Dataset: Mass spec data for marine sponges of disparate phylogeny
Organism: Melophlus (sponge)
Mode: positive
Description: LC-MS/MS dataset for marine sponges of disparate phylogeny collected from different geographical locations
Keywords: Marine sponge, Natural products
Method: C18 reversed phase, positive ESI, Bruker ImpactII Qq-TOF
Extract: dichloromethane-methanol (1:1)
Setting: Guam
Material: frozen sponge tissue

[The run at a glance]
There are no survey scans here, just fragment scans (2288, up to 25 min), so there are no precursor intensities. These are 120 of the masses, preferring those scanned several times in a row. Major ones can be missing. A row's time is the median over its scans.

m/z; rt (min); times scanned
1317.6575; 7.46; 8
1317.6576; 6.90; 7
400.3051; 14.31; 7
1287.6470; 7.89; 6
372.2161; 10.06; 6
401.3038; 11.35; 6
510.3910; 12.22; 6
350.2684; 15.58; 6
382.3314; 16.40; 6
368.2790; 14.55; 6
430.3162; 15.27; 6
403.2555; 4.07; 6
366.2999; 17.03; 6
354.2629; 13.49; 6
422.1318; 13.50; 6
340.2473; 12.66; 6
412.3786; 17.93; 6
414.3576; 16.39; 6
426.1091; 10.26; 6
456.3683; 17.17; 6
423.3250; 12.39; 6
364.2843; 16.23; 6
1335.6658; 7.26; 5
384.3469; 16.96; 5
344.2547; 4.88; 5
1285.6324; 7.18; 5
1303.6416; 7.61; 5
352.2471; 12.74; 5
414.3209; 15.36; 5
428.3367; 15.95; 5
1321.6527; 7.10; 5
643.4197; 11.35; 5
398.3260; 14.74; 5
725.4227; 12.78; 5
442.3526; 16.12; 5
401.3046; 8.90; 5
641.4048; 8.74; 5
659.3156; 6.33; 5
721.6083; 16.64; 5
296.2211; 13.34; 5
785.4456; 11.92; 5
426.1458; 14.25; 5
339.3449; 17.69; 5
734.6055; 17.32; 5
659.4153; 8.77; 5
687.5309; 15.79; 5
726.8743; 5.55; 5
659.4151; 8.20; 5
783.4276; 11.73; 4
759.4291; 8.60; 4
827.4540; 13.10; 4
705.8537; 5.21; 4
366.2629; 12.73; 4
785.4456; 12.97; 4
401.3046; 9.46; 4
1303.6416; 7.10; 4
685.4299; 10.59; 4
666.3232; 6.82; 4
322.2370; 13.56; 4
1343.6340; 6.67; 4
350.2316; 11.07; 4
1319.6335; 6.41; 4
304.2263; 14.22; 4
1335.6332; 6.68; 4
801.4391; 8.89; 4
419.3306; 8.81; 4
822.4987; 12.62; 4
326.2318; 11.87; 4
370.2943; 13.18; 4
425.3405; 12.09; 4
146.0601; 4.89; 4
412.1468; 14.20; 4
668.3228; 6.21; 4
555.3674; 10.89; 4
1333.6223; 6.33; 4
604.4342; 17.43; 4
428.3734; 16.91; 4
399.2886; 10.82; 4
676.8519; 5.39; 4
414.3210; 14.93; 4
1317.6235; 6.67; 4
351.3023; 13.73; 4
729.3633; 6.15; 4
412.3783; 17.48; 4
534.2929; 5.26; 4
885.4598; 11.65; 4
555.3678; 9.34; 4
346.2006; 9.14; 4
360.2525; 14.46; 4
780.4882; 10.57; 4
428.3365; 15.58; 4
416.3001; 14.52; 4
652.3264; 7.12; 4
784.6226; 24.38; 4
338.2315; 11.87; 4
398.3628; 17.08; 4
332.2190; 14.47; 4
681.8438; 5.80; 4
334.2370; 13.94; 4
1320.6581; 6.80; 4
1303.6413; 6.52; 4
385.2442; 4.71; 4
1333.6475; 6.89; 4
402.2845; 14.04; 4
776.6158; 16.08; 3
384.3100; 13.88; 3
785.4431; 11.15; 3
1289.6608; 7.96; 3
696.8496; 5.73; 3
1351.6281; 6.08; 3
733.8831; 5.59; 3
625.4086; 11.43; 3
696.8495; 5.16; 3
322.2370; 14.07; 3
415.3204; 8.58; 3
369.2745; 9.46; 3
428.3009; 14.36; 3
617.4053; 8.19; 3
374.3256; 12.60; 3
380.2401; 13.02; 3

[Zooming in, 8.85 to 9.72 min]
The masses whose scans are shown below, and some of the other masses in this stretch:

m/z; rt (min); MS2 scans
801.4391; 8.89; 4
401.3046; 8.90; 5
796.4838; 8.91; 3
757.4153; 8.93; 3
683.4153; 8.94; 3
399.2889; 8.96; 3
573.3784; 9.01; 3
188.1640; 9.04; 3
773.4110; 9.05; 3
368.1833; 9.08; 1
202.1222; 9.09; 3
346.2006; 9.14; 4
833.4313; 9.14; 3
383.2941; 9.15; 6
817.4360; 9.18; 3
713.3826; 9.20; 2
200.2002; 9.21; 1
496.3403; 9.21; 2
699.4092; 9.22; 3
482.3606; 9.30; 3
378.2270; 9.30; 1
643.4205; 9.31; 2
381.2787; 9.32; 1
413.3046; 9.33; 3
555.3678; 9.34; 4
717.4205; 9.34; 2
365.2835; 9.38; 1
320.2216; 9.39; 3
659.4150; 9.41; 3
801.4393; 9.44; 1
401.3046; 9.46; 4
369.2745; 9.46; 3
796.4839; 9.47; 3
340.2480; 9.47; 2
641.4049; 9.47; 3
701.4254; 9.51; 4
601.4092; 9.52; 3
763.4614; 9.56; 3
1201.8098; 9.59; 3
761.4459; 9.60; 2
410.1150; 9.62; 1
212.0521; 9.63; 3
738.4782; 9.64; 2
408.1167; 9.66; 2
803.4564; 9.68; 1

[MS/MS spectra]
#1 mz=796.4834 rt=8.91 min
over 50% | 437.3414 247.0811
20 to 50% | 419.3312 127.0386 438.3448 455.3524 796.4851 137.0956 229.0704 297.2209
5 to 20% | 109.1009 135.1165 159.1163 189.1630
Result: The ion is C42H70NO13+. Class: Prenol lipids.
Fragment ions: 109.1009 = C8H13+ | 127.0386 = C6H7O3+ | 135.1165 = C10H15+ | 137.0956 = C9H13O+ | 159.1163 = C12H15+ | 189.1630 = C14H21+ | 229.0704 = C10H13O6+ | 247.0811 = C10H15O7+ | 297.2209 = C21H29O+ | 419.3312 = C30H43O+ | 437.3414 = C30H45O2+ | 455.3524 = C30H47O3+ | 796.4851 = C42H70NO13+ (precursor)

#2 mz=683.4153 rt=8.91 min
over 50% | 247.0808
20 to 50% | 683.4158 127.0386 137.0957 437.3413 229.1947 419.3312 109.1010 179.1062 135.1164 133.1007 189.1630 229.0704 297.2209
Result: Tentative composition C40H59O9+.
Fragment ions: 109.1010 = C8H13+ | 127.0386 = C6H7O3+ | 133.1007 = C10H13+ | 135.1164 = C10H15+ | 137.0957 = C9H13O+ | 179.1062 = C11H15O2+ | 189.1630 = C14H21+ | 229.0704 = C10H13O6+ | 229.1947 = C17H25+ | 247.0808 = C10H15O7+ | 297.2209 = C21H29O+ | 419.3312 = C30H43O+ | 437.3413 = C30H45O2+ | 683.4158 = C40H59O9+ (precursor)

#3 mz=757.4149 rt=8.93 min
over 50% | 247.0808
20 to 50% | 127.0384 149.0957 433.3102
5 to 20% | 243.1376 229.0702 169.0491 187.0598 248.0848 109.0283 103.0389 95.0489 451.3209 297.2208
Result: The ion is C42H61O12+.
Fragment ions: 95.0489 = C6H7O+ | 103.0389 = C4H7O3+ | 109.0283 = C6H5O2+ | 127.0384 = C6H7O3+ | 149.0957 = C10H13O+ | 169.0491 = C8H9O4+ | 187.0598 = C8H11O5+ | 229.0702 = C10H13O6+ | 243.1376 = C16H19O2+ | 247.0808 = C10H15O7+ | 297.2208 = C21H29O+ | 433.3102 = C30H41O2+ | 451.3209 = C30H43O3+

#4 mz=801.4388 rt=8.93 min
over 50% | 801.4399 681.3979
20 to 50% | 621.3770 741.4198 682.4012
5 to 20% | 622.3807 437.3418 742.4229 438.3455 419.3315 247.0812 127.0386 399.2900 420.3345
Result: Likely formula C42H66O13 ([M+Na]+, ion C42H66NaO13+).
Fragment ions: 127.0386 = C6H7O3+ | 247.0812 = C10H15O7+ | 399.2900 = C26H39O3+ | 419.3315 = C30H43O+ | 420.3345 = C28H45NaO+• | 437.3418 = C30H45O2+ | 438.3455 = C28H47NaO2+• | 621.3770 = C36H54NaO7+ | 801.4399 = C42H66NaO13+ (precursor)

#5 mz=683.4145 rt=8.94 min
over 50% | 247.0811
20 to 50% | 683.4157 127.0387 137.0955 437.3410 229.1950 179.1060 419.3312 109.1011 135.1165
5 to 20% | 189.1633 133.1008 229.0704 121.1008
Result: Tentative composition C40H59O9+.
Fragment ions: 109.1011 = C8H13+ | 121.1008 = C9H13+ | 127.0387 = C6H7O3+ | 133.1008 = C10H13+ | 135.1165 = C10H15+ | 137.0955 = C9H13O+ | 179.1060 = C11H15O2+ | 189.1633 = C14H21+ | 229.0704 = C10H13O6+ | 229.1950 = C17H25+ | 247.0811 = C10H15O7+ | 419.3312 = C30H43O+ | 437.3410 = C30H45O2+ | 683.4157 = C40H59O9+ (precursor)

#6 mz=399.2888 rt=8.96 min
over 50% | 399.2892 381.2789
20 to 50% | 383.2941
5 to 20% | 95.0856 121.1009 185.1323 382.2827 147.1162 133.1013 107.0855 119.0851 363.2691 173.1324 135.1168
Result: The ion is C26H39O3+.
Fragment ions: 95.0856 = C7H11+ | 107.0855 = C8H11+ | 119.0851 = C9H11+ | 121.1009 = C9H13+ | 133.1013 = C10H13+ | 135.1168 = C10H15+ | 147.1162 = C11H15+ | 173.1324 = C13H17+ | 185.1323 = C14H17+ | 363.2691 = C26H35O+ loss of 2 H2O | 381.2789 = C26H37O2+ loss of H2O | 399.2892 = C26H39O3+ (precursor)

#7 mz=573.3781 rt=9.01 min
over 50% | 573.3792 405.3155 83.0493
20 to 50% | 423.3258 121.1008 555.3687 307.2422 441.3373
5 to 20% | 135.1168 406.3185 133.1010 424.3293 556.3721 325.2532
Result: Likely formula C34H52O7 ([M+H]+, ion C34H53O7+).
Fragment ions: 83.0493 = C5H7O+ | 121.1008 = C9H13+ | 133.1010 = C10H13+ | 135.1168 = C10H15+ | 307.2422 = C23H31+ | 325.2532 = C23H33O+ | 405.3155 = C29H41O+ | 423.3258 = C29H43O2+ | 441.3373 = C29H45O3+ | 555.3687 = C34H51O6+ loss of H2O | 573.3792 = C34H53O7+ (precursor)

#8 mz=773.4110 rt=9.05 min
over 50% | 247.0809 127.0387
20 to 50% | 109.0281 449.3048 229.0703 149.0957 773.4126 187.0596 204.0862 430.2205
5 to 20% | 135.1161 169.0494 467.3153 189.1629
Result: Precursor loses C12H20O10 to 449.3048. Small ions: 135.1161 C10H15+. Formula: undetermined. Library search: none.

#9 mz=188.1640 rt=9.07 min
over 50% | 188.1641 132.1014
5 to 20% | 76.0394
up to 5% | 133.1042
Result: Likely formula C10H21NO2 ([M+H]+, ion C10H22NO2+). Class: Carboxylic acids and derivatives.
Fragment ions: 76.0394 = C2H6NO2+ | 132.1014 = C6H14NO2+ loss of C4H8 | 188.1641 = C10H22NO2+ (precursor)

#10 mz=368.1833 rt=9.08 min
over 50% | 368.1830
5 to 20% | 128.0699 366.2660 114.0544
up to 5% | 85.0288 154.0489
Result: Tentative composition C20H27NNaO4+.
Chance of each structure for C20H27NO4 [M+Na]+: OCCOc1ccc(C(Cc2ccccc2)N(CCO)CCO)cc1: 0.10 | something else: 0.90
Fragment ions: 85.0288 = C4H5O2+ | 114.0544 = C5H8NO2+ | 128.0699 = C6H10NO2+ | 154.0489 = C7H8NO3+ | 368.1830 = C20H27NNaO4+ (precursor)

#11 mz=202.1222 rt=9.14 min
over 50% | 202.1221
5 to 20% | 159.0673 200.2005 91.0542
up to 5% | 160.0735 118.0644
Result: Likely formula C13H15NO ([M+H]+, ion C13H16NO+).
Chance of each structure for C13H15NO [M+H]+: 2-butyl-4-phenyl-1,3-oxazole, CCCCc1nc(-c2ccccc2)co1: 0.05 | 2-butyl-1H-quinolin-4-one, CCCCc1cc(=O)c2ccccc2[nH]1: 0.04 | 2-(2-methylpropyl)-1H-quinolin-4-one, CC(C)Cc1cc(=O)c2ccccc2[nH]1: 0.04 | 2-(2-methylpropyl)-5-phenyl-1,3-oxazole, CC(C)Cc1ncc(-c2ccccc2)o1: 0.03 | something else: 0.84
Fragment ions: 91.0542 = C7H7+ | 118.0644 = C8H8N+ loss of C5H8O | 159.0673 = C10H9NO+• | 202.1221 = C13H16NO+ (precursor)

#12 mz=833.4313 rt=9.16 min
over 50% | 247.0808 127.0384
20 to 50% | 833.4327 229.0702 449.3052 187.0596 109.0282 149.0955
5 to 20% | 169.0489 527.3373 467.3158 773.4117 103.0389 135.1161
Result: Likely formula C44H64O15 ([M+H]+, ion C44H65O15+).
Fragment ions: 103.0389 = C4H7O3+ | 109.0282 = C6H5O2+ | 127.0384 = C6H7O3+ | 135.1161 = C10H15+ | 149.0955 = C10H13O+ | 169.0489 = C8H9O4+ | 187.0596 = C8H11O5+ | 229.0702 = C10H13O6+ | 247.0808 = C10H15O7+ | 449.3052 = C30H41O3+ | 467.3158 = C30H43O4+ | 527.3373 = C32H47O6+ | 773.4117 = C42H61O13+ loss of C2H4O2 | 833.4327 = C44H65O15+ (precursor)

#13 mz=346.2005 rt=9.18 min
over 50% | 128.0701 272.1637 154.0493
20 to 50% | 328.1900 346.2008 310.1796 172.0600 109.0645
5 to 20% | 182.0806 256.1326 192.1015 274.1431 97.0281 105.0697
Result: The ion is C20H28NO4+.
Fragment ions: 97.0281 = C5H5O2+ | 105.0697 = C8H9+ | 109.0645 = C7H9O+ | 128.0701 = C6H10NO2+ | 154.0493 = C7H8NO3+ | 172.0600 = C7H10NO4+ | 182.0806 = C9H12NO3+ | 192.1015 = C11H14NO2+ | 256.1326 = C16H18NO2+ loss of C4H10O2 | 272.1637 = C17H22NO2+ loss of C3H6O2 | 274.1431 = C16H20NO3+ loss of C4H8O | 310.1796 = C20H24NO2+ loss of 2 H2O | 328.1900 = C20H26NO3+ loss of H2O | 346.2008 = C20H28NO4+ (precursor)

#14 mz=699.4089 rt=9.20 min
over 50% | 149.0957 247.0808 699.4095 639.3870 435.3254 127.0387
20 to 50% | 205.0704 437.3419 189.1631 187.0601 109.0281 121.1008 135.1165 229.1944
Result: Precursor loses C2H4O2 to 639.3870. Ranked ion formulas (unconfirmed): C40H59O10+ 0.52. The first would be C40H58O10 as [M+H]+. If C40H59O10+: assigned ions: 639.3870 C38H55O8+, 437.3419 C30H45O2+, 435.3254 C30H43O2+, 247.0808 C10H15O7+, 229.1944 C17H25+, 205.0704 C8H13O6+, 189.1631 C14H21+, 187.0601 C8H11O5+, 149.0957 C10H13O+, 135.1165 C10H15+, 127.0387 C6H7O3+, 121.1008 C9H13+, 109.0281 C6H5O2+. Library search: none.

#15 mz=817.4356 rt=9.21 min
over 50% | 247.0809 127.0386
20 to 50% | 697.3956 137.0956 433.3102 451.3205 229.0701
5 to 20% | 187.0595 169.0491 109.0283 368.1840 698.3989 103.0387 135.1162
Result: Tentative composition C44H65O14+.
Fragment ions: 103.0387 = C4H7O3+ | 109.0283 = C6H5O2+ | 127.0386 = C6H7O3+ | 135.1162 = C10H15+ | 137.0956 = C9H13O+ | 169.0491 = C8H9O4+ | 187.0595 = C8H11O5+ | 229.0701 = C10H13O6+ | 247.0809 = C10H15O7+ | 368.1840 = C19H28O7+• | 433.3102 = C30H41O2+ | 451.3205 = C30H43O3+ | 697.3956 = C40H57O10+

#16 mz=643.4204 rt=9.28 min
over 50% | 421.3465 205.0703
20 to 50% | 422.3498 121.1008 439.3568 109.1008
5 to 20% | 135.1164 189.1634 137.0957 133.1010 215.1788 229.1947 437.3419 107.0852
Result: The ion is C38H59O8+.
Fragment ions: 107.0852 = C8H11+ | 109.1008 = C8H13+ | 121.1008 = C9H13+ | 133.1010 = C10H13+ | 135.1164 = C10H15+ | 137.0957 = C9H13O+ | 189.1634 = C14H21+ | 205.0703 = C8H13O6+ | 215.1788 = C16H23+ | 229.1947 = C17H25+ | 421.3465 = C30H45O+ | 437.3419 = C30H45O2+ | 439.3568 = C30H47O2+

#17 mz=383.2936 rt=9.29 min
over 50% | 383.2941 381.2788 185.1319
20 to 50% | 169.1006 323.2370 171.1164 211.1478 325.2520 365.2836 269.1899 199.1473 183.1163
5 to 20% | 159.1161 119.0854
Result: The ion is C26H39O2+.
Fragment ions: 119.0854 = C9H11+ | 159.1161 = C12H15+ | 169.1006 = C13H13+ | 171.1164 = C13H15+ | 183.1163 = C14H15+ | 185.1319 = C14H17+ | 199.1473 = C15H19+ | 211.1478 = C16H19+ | 269.1899 = C19H25O+ | 323.2370 = C23H31O+ loss of C3H8O | 325.2520 = C23H33O+ loss of C3H6O | 365.2836 = C26H37O+ loss of H2O | 383.2941 = C26H39O2+ (precursor)

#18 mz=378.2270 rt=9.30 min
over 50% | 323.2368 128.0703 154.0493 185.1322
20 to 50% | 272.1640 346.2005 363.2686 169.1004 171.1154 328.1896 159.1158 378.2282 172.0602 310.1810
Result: Likely formula C21H31NO5 ([M+H]+, ion C21H32NO5+).
Fragment ions: 128.0703 = C6H10NO2+ | 154.0493 = C7H8NO3+ | 159.1158 = C12H15+ | 169.1004 = C13H13+ | 172.0602 = C7H10NO4+ | 185.1322 = C14H17+ | 272.1640 = C17H22NO2+ | 310.1810 = C20H24NO2+ | 328.1896 = C20H26NO3+ | 346.2005 = C20H28NO4+ loss of CH4O | 378.2282 = C21H32NO5+ (precursor)

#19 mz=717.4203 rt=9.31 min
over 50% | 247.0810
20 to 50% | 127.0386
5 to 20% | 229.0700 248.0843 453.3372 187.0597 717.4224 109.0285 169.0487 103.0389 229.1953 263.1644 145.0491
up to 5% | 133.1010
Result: Likely formula C40H60O11 ([M+H]+, ion C40H61O11+).
Fragment ions: 103.0389 = C4H7O3+ | 109.0285 = C6H5O2+ | 127.0386 = C6H7O3+ | 133.1010 = C10H13+ | 145.0491 = C6H9O4+ | 169.0487 = C8H9O4+ | 187.0597 = C8H11O5+ | 229.0700 = C10H13O6+ | 229.1953 = C17H25+ | 247.0810 = C10H15O7+ | 263.1644 = C16H23O3+ | 453.3372 = C30H45O3+ | 717.4224 = C40H61O11+ (precursor)

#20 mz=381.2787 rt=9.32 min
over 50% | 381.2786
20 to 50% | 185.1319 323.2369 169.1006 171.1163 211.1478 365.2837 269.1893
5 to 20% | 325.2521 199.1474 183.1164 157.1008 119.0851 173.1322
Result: Tentative composition C26H37O2+.
Fragment ions: 119.0851 = C9H11+ | 157.1008 = C12H13+ | 169.1006 = C13H13+ | 171.1163 = C13H15+ | 173.1322 = C13H17+ | 183.1164 = C14H15+ | 185.1319 = C14H17+ | 199.1474 = C15H19+ | 211.1478 = C16H19+ | 269.1893 = C19H25O+ | 323.2369 = C23H31O+ loss of C3H6O | 325.2521 = C23H33O+ loss of C3H4O | 381.2786 = C26H37O2+ (precursor)

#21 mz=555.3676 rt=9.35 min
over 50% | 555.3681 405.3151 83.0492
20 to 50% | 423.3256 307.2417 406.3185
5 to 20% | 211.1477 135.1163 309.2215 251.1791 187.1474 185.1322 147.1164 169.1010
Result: Tentative composition C34H51O6+.
Fragment ions: 83.0492 = C5H7O+ | 135.1163 = C10H15+ | 147.1164 = C11H15+ | 169.1010 = C13H13+ | 185.1322 = C14H17+ | 187.1474 = C14H19+ | 211.1477 = C16H19+ | 251.1791 = C19H23+ | 307.2417 = C23H31+ | 309.2215 = C22H29O+ | 405.3151 = C29H41O+ | 423.3256 = C29H43O2+ | 555.3681 = C34H51O6+ (precursor)

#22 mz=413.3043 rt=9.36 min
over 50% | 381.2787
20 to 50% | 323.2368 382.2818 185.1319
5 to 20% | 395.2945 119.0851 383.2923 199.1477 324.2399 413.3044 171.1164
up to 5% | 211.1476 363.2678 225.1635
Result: The ion is C27H41O3+.
Fragment ions: 119.0851 = C9H11+ | 171.1164 = C13H15+ | 185.1319 = C14H17+ | 199.1477 = C15H19+ | 211.1476 = C16H19+ | 225.1635 = C17H21+ | 323.2368 = C23H31O+ loss of C4H10O2 | 363.2678 = C26H35O+ | 381.2787 = C26H37O2+ loss of CH4O | 383.2923 = C26H39O2+ loss of CH2O | 395.2945 = C27H39O2+ loss of H2O | 413.3044 = C27H41O3+ (precursor)

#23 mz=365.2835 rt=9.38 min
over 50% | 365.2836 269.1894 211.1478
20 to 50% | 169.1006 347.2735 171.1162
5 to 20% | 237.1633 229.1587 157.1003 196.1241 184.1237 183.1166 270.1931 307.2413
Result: Tentative composition C26H37O+.
Fragment ions: 157.1003 = C12H13+ | 169.1006 = C13H13+ | 171.1162 = C13H15+ | 183.1166 = C14H15+ | 184.1237 = C14H16+• | 196.1241 = C15H16+• | 211.1478 = C16H19+ | 229.1587 = C16H21O+ | 237.1633 = C18H21+ | 269.1894 = C19H25O+ loss of C7H12 | 307.2413 = C23H31+ loss of C3H6O | 347.2735 = C26H35+ loss of H2O | 365.2836 = C26H37O+ (precursor)

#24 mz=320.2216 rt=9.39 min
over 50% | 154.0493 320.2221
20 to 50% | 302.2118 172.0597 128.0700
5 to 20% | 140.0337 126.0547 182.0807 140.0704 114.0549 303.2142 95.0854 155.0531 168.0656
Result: Likely formula C19H29NO3 ([M+H]+, ion C19H30NO3+).
Fragment ions: 95.0854 = C7H11+ | 114.0549 = C5H8NO2+ | 126.0547 = C6H8NO2+ | 128.0700 = C6H10NO2+ | 140.0337 = C6H6NO3+ | 140.0704 = C7H10NO2+ | 154.0493 = C7H8NO3+ | 168.0656 = C8H10NO3+ | 182.0807 = C9H12NO3+ | 302.2118 = C19H28NO2+ loss of H2O | 320.2221 = C19H30NO3+ (precursor)

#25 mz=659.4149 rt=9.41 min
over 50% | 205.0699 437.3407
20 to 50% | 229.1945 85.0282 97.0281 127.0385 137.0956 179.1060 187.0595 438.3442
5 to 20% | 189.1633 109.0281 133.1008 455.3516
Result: Likely formula C38H58O9 ([M+H]+, ion C38H59O9+).
Fragment ions: 85.0282 = C4H5O2+ | 97.0281 = C5H5O2+ | 109.0281 = C6H5O2+ | 127.0385 = C6H7O3+ | 133.1008 = C10H13+ | 137.0956 = C9H13O+ | 179.1060 = C11H15O2+ | 187.0595 = C8H11O5+ | 189.1633 = C14H21+ | 205.0699 = C8H13O6+ | 229.1945 = C17H25+ | 437.3407 = C30H45O2+ | 455.3516 = C30H47O3+

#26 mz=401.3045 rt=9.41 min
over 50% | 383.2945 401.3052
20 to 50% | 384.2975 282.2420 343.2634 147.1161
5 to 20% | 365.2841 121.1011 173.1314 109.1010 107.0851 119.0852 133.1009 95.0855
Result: Likely formula C26H40O3 ([M+H]+, ion C26H41O3+).
Chance of each structure for C26H40O3 [M+H]+: Inecalcitol, CC(CC#CC(C)(C)O)C1CCC2C(=CC=C3CC(O)CC(O)C3)CCCC21C: 0.18 | CC1(C)C(O)CCC23CC24CCC2(C)C5CCC(C=O)OC5CC2(C)C4CCC13: 0.07 | CC(=O)C12CCCCC1CC1C3CC(C)C4(O)CC(=O)CCC4(C)C3CCC12C: 0.03 | something else: 0.72
Fragment ions: 95.0855 = C7H11+ | 107.0851 = C8H11+ | 109.1010 = C8H13+ | 119.0852 = C9H11+ | 121.1011 = C9H13+ | 133.1009 = C10H13+ | 147.1161 = C11H15+ | 173.1314 = C13H17+ | 343.2634 = C23H35O2+ loss of C3H6O | 365.2841 = C26H37O+ loss of 2 H2O | 383.2945 = C26H39O2+ loss of H2O | 401.3052 = C26H41O3+ (precursor)

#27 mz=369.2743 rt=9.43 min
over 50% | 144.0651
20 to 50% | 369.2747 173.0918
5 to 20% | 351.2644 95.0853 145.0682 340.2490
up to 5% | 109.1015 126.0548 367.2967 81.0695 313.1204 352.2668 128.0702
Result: Tentative composition C20H37N2O4+.
Fragment ions: 95.0853 = C7H11+ | 109.1015 = C8H13+ | 126.0548 = C6H8NO2+ | 144.0651 = C6H10NO3+ | 173.0918 = C7H13N2O3+ | 340.2490 = C19H34NO4+ loss of CH3N | 351.2644 = C20H35N2O3+ loss of H2O | 369.2747 = C20H37N2O4+ (precursor)

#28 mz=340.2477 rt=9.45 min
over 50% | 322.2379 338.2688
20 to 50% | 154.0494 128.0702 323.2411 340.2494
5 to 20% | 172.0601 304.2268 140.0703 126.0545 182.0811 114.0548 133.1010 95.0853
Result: Likely formula C19H33NO4 ([M+H]+, ion C19H34NO4+).
Fragment ions: 95.0853 = C7H11+ | 114.0548 = C5H8NO2+ | 126.0545 = C6H8NO2+ | 128.0702 = C6H10NO2+ | 133.1010 = C10H13+ | 140.0703 = C7H10NO2+ | 154.0494 = C7H8NO3+ | 172.0601 = C7H10NO4+ | 182.0811 = C9H12NO3+ | 304.2268 = C19H30NO2+ loss of 2 H2O | 322.2379 = C19H32NO3+ loss of H2O | 340.2494 = C19H34NO4+ (precursor)

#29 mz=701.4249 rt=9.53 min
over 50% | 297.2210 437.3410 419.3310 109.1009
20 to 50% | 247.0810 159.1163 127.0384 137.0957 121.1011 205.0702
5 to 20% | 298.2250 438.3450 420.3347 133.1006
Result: The ion is C40H61O10+.
Fragment ions: 109.1009 = C8H13+ | 121.1011 = C9H13+ | 127.0384 = C6H7O3+ | 133.1006 = C10H13+ | 137.0957 = C9H13O+ | 159.1163 = C12H15+ | 205.0702 = C8H13O6+ | 247.0810 = C10H15O7+ | 297.2210 = C21H29O+ | 419.3310 = C30H43O+ | 437.3410 = C30H45O2+

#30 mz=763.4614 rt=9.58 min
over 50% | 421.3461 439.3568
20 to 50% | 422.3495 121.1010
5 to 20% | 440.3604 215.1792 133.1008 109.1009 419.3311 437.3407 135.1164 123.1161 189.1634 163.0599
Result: The ion is C42H67O12+.
Fragment ions: 109.1009 = C8H13+ | 121.1010 = C9H13+ | 123.1161 = C9H15+ | 133.1008 = C10H13+ | 135.1164 = C10H15+ | 163.0599 = C6H11O5+ | 189.1634 = C14H21+ | 215.1792 = C16H23+ | 419.3311 = C30H43O+ | 421.3461 = C30H45O+ | 437.3407 = C30H45O2+ | 439.3568 = C30H47O2+

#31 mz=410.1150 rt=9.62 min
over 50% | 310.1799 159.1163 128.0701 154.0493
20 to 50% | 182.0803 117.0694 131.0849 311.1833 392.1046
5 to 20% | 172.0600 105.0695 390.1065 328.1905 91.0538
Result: Precursor loses H2O to 392.1046. Small ions: 159.1163 C12H15+, 131.0849 C10H11+, 117.0694 C9H9+, 105.0695 C8H9+, 91.0538 C7H7+. Formula: undetermined. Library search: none.

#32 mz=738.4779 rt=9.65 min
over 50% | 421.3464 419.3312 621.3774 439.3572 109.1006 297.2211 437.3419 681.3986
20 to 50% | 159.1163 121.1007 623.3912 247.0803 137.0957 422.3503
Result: Likely formula C40H64O11 ([M+NH4]+, ion C40H68NO11+).
Fragment ions: 109.1006 = C8H13+ | 121.1007 = C9H13+ | 137.0957 = C9H13O+ | 159.1163 = C12H15+ | 247.0803 = C10H15O7+ | 297.2211 = C21H29O+ | 421.3464 = C30H45O+ | 437.3419 = C30H45O2+ | 439.3572 = C30H47O2+ | 621.3774 = C38H53O7+ | 623.3912 = C38H55O7+

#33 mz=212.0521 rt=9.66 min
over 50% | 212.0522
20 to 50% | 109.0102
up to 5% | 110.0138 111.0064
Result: The ion is C13H10NS+. Class: Benzothiazoles.
Fragment ions: 109.0102 = C6H5S+ | 212.0522 = C13H10NS+ (precursor)

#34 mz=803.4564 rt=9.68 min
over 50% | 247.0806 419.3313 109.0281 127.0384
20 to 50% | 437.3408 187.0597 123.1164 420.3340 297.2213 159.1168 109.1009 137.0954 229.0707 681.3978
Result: The ion is C44H67O13+.
Fragment ions: 109.0281 = C6H5O2+ | 109.1009 = C8H13+ | 123.1164 = C9H15+ | 127.0384 = C6H7O3+ | 137.0954 = C9H13O+ | 159.1168 = C12H15+ | 187.0597 = C8H11O5+ | 229.0707 = C10H13O6+ | 247.0806 = C10H15O7+ | 297.2213 = C21H29O+ | 419.3313 = C30H43O+ | 437.3408 = C30H45O2+ | 681.3978 = C40H57O9+

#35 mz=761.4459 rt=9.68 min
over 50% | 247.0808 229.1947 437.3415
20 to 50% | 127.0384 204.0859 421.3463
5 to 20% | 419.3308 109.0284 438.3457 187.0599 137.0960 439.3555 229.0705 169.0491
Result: Likely formula C42H64O12 ([M+H]+, ion C42H65O12+). Class: Prenol lipids.
Fragment ions: 109.0284 = C6H5O2+ | 127.0384 = C6H7O3+ | 137.0960 = C9H13O+ | 169.0491 = C8H9O4+ | 187.0599 = C8H11O5+ | 229.0705 = C10H13O6+ | 229.1947 = C17H25+ | 247.0808 = C10H15O7+ | 419.3308 = C30H43O+ | 421.3463 = C30H45O+ | 437.3415 = C30H45O2+ | 439.3555 = C30H47O2+

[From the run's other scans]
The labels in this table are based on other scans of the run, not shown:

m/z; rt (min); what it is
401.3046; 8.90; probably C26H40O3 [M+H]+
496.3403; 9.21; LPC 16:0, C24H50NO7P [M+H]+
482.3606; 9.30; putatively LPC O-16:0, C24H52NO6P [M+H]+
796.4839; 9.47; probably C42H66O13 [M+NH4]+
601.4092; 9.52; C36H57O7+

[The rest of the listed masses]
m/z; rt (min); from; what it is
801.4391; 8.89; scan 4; probably C42H66O13 [M+Na]+
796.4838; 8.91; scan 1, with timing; probably [M+NH4]+ of the molecule that gives 801.4391 (C42H66O13)
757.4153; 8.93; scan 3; C42H61O12+
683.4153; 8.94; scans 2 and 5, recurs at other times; tentatively C40H59O9+ (perhaps background, or a peak's tail)
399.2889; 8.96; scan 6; C26H39O3+
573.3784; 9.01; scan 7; probably C34H52O7 [M+H]+
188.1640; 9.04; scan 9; probably C10H21NO2 [M+H]+
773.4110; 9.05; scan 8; unknown
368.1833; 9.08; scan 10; tentatively C20H27NNaO4+
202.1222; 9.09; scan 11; probably C13H15NO [M+H]+
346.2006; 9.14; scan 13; C20H28NO4+
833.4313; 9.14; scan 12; probably C44H64O15 [M+H]+
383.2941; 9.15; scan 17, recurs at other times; C26H39O2+ (perhaps background, or a peak's tail)
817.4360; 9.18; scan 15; tentatively C44H65O14+
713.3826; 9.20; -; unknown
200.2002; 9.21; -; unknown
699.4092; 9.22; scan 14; unknown
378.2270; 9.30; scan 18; probably C21H31NO5 [M+H]+
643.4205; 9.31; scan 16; C38H59O8+
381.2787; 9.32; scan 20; tentatively C26H37O2+
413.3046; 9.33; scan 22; C27H41O3+
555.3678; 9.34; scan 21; tentatively C34H51O6+
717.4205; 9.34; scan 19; probably C40H60O11 [M+H]+
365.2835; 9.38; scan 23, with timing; probably [M+H-2H2O]+ of the molecule that gives 401.3046 (C26H40O3)
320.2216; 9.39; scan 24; probably C19H29NO3 [M+H]+
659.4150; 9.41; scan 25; probably C38H58O9 [M+H]+
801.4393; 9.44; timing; probably [M+Na]+ of the molecule that gives 796.4839 (C42H66O13)
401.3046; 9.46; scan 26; probably C26H40O3 [M+H]+
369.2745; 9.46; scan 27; tentatively C20H37N2O4+
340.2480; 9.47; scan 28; probably C19H33NO4 [M+H]+
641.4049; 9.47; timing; probably [M+H-H2O]+ of the molecule that gives 659.4150 (C38H58O9)
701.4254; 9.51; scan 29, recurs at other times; C40H61O10+ (perhaps background, or a peak's tail)
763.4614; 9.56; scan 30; C42H67O12+
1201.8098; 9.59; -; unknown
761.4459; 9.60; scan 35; probably C42H64O12 [M+H]+
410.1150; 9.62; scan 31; unknown
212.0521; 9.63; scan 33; C13H10NS+
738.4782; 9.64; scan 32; probably C40H64O11 [M+NH4]+
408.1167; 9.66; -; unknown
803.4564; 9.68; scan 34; C44H67O13+

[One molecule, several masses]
- At 8.89 min, 2 masses probably come from one molecule, C42H66O13: 801.4391 [M+Na]+ and 796.4838 [M+NH4]+.
- At 9.41 min, 2 masses probably come from one molecule, C38H58O9: 659.4150 [M+H]+ and 641.4049 [M+H-H2O]+.
- At 9.46 min, 2 masses probably come from one molecule, C26H40O3: 401.3046 [M+H]+ and 365.2835 [M+H-2H2O]+.
- At 9.47 min, 2 masses probably come from one molecule, C42H66O13: 796.4839 [M+NH4]+ and 801.4393 [M+Na]+.